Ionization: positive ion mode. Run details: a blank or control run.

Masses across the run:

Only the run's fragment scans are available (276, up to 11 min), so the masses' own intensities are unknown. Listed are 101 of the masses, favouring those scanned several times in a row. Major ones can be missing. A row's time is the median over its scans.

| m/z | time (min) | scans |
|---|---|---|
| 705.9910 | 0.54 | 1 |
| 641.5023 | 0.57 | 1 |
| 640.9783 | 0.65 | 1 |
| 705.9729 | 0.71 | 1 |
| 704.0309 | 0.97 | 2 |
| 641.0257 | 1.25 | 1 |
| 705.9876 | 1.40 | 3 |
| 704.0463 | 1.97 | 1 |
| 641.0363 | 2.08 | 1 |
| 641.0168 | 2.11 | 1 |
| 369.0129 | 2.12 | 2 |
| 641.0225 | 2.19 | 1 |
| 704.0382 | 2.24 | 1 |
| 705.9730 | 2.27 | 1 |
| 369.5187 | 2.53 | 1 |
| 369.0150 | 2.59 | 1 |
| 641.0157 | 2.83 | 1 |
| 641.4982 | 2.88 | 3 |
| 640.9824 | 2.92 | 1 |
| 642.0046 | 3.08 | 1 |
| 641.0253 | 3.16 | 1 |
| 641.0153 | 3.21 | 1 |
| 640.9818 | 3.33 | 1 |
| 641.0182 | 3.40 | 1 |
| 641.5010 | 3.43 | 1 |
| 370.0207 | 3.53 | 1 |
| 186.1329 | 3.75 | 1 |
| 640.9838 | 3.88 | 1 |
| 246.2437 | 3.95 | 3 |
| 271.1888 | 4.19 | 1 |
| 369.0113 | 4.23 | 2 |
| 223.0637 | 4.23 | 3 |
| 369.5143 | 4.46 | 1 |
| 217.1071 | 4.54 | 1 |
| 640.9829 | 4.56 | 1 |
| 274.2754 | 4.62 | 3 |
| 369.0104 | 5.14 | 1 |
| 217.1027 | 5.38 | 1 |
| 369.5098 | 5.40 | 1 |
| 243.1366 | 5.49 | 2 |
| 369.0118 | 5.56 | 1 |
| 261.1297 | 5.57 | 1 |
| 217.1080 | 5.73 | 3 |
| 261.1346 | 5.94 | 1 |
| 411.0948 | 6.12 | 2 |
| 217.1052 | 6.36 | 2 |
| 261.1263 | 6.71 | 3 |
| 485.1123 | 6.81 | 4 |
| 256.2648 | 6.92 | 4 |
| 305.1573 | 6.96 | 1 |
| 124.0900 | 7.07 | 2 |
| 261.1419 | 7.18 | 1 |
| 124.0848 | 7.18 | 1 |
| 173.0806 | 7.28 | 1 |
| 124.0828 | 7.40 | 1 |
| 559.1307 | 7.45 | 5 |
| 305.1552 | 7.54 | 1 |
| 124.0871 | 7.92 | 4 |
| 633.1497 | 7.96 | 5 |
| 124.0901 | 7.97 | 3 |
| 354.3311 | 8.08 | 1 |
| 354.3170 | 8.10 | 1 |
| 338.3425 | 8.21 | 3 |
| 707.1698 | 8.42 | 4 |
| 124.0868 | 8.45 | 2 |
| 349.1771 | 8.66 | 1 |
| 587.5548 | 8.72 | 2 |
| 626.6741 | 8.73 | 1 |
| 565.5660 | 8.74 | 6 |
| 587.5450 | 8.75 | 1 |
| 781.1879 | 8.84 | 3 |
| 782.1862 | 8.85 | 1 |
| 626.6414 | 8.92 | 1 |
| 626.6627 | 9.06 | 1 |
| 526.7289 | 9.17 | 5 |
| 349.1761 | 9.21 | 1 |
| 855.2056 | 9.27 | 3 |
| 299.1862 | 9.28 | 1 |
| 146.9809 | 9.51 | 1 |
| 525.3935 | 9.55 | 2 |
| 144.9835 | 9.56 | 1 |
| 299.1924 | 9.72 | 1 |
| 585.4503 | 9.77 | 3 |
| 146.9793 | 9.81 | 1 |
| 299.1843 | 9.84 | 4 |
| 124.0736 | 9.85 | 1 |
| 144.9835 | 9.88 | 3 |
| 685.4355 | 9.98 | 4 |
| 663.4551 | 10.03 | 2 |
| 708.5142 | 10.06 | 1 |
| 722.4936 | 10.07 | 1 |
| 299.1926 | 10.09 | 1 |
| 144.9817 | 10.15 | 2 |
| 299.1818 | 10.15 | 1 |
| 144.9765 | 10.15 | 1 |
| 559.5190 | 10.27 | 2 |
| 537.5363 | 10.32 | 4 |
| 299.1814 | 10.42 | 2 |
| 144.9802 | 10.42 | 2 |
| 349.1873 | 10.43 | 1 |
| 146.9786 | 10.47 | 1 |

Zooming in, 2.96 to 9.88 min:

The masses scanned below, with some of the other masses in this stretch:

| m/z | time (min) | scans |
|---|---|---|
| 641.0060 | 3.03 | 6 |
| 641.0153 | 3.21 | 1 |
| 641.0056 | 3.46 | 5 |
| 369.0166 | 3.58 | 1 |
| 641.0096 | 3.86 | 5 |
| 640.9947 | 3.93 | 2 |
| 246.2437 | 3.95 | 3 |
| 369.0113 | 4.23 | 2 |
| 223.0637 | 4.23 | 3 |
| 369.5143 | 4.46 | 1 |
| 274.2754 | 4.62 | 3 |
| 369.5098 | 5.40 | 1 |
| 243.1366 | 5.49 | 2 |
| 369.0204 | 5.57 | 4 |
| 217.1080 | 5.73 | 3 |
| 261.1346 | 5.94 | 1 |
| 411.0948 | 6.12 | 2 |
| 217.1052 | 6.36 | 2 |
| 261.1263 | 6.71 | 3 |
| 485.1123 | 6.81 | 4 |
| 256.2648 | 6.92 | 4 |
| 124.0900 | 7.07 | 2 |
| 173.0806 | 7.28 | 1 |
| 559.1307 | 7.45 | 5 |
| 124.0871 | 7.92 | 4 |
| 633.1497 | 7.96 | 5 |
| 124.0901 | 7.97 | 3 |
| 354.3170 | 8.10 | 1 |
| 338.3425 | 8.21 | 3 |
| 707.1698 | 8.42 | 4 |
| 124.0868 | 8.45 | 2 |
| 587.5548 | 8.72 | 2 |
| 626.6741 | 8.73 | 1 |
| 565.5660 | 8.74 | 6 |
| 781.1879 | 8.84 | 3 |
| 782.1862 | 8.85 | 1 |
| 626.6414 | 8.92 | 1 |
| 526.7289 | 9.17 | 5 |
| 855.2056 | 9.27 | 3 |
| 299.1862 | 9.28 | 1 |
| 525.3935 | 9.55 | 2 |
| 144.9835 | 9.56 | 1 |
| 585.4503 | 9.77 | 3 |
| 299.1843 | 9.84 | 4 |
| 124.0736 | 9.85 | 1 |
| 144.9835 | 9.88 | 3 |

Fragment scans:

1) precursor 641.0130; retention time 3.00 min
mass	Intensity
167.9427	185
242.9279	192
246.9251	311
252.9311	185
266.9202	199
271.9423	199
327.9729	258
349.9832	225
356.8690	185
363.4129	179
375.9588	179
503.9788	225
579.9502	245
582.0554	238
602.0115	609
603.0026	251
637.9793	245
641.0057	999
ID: Reads as inorganic or metal-containing ion. Estimated probability 0.65.

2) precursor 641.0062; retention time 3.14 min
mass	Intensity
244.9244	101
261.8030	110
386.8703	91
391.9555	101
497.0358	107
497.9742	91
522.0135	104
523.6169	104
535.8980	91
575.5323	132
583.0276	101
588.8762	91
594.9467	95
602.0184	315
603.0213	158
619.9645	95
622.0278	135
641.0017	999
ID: Reads as inorganic or metal-containing ion. Estimated probability 0.65.

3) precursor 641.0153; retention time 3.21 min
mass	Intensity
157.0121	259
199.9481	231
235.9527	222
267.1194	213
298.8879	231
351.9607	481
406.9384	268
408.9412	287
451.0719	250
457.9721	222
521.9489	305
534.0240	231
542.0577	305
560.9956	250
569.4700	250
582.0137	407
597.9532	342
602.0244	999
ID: Reads as inorganic or metal-containing ion. Estimated probability 0.65.

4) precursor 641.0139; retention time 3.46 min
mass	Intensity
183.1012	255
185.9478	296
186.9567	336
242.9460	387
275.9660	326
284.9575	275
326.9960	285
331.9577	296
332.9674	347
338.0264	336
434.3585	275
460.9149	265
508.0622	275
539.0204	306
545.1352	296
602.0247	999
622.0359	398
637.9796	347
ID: Reads as inorganic or metal-containing ion. Estimated probability 0.65.

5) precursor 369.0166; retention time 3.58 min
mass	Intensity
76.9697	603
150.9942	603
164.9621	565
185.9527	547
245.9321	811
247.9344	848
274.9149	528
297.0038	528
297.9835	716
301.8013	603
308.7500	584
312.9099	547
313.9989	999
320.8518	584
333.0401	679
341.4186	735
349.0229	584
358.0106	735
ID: Reads as inorganic or metal-containing ion. Estimated probability 0.65.

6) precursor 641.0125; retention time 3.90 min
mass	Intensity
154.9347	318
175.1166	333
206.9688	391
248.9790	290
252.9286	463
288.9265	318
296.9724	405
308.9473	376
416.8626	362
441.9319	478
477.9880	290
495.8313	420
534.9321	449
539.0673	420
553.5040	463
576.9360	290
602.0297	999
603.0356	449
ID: Reads as inorganic or metal-containing ion. Estimated probability 0.65.

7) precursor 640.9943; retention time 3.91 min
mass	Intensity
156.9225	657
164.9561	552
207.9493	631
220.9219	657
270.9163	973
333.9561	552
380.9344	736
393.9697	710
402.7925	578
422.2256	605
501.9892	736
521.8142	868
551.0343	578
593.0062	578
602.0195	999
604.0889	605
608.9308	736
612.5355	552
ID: Reads as inorganic or metal-containing ion. Estimated probability 0.65.

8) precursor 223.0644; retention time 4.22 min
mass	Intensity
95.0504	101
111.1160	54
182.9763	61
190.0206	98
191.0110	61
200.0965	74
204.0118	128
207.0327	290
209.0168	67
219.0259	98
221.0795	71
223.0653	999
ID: Reads as siloxane background ion. A better scan would help confirm this. Estimated probability 0.93.

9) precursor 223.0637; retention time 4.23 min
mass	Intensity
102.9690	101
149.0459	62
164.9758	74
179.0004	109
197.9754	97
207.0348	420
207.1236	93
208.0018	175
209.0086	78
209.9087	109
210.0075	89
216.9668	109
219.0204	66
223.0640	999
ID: Reads as siloxane background ion. A better scan would help confirm this. Estimated probability 0.93.

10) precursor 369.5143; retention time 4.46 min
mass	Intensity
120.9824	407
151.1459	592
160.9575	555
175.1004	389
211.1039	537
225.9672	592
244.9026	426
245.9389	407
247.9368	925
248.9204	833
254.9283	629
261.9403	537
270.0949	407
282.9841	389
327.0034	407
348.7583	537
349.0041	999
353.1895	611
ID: Reads as inorganic or metal-containing ion. Estimated probability 0.65.

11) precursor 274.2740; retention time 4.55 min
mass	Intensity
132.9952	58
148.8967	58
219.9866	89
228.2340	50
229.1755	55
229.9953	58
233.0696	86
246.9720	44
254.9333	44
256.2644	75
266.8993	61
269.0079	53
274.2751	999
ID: Ion formula probably C16H36NO2+.

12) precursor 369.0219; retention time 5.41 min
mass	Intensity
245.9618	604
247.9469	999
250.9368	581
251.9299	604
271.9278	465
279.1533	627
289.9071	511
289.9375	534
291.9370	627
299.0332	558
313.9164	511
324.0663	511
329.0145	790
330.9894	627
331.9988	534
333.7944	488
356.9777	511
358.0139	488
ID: Reads as inorganic or metal-containing ion. Estimated probability 0.65.

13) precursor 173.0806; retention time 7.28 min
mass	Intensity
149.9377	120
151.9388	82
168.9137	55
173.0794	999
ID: Ion formula probably C8H13O4+.

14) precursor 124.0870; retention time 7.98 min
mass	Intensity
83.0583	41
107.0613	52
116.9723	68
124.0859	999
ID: Ion formula C6H10N3+; adduct and structure open.

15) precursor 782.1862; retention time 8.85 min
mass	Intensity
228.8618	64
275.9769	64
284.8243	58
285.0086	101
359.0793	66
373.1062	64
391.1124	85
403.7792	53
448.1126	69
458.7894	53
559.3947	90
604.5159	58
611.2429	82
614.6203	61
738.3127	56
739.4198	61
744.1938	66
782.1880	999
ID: [M+NH4]+ of C37H36N2O10S3; a weak lead is Fast green FCF, CCN(Cc1cccc(S(=O)(=O)O)c1)c1ccc(C(=C2C=CC(=[N+](CC)Cc3cccc(S(=O)(=O)O)c3)C=C2)c2ccc(O)cc2S(=O)(=O)[O-])cc1 or something close to it.

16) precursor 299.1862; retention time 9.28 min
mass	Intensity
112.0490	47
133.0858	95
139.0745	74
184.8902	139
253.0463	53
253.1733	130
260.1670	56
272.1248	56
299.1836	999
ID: Ion formula probably C16H27O5+. A better scan would help confirm this.

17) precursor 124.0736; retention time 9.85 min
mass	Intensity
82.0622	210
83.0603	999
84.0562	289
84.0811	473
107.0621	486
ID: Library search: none. No formula scored well. Precursor loses C2H2O to 82.0622. Small ions: 84.0811 C5H10N+, 83.0603 C4H7N2+. Commonly read as 84.0811 (lysine or pipecolate immonium), though other structures fit.

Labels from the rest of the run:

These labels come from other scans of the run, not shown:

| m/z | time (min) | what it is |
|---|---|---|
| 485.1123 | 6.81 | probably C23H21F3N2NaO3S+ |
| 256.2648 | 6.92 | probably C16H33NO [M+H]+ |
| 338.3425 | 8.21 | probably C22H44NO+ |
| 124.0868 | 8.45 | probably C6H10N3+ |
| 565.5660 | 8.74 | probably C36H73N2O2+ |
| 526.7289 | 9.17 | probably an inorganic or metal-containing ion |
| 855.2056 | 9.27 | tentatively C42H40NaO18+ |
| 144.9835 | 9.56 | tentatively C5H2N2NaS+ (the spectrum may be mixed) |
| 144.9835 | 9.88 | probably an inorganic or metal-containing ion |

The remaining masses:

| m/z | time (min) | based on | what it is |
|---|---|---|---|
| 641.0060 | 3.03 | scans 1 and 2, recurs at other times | probably an inorganic or metal-containing ion (perhaps background, or a peak's tail) |
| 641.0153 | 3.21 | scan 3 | probably an inorganic or metal-containing ion |
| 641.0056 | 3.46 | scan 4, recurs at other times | probably an inorganic or metal-containing ion (perhaps background, or a peak's tail) |
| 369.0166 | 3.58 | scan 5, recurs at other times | probably an inorganic or metal-containing ion (perhaps background, or a peak's tail) |
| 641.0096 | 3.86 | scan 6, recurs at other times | probably an inorganic or metal-containing ion (perhaps background, or a peak's tail) |
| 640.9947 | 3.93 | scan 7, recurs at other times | probably an inorganic or metal-containing ion (perhaps background, or a peak's tail) |
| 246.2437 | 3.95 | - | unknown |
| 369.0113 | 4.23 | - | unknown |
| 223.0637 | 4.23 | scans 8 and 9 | probably a siloxane background ion |
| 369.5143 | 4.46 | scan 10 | probably an inorganic or metal-containing ion |
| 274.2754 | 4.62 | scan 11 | tentatively C16H36NO2+ |
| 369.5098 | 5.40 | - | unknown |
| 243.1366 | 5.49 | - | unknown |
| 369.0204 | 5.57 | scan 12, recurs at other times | probably an inorganic or metal-containing ion (perhaps background, or a peak's tail) |
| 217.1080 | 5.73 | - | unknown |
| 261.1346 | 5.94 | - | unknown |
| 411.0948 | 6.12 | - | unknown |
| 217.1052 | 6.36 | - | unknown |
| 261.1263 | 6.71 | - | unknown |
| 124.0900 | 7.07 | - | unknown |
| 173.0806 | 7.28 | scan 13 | tentatively C8H13O4+ |
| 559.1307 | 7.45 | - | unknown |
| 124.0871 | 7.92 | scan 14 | probably C6H10N3+ |
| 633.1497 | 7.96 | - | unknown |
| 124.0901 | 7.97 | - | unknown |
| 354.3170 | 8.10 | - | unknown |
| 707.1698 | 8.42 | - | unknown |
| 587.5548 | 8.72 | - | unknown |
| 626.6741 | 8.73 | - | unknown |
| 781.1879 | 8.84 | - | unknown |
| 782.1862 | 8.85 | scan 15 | tentatively Fast green FCF or an isomer, C37H36N2O10S3 [M+NH4]+, usually a lab contaminant |
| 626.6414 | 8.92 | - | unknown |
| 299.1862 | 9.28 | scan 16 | tentatively C16H27O5+ |
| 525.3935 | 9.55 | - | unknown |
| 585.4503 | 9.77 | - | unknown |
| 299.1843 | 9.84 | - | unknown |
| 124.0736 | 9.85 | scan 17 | unknown |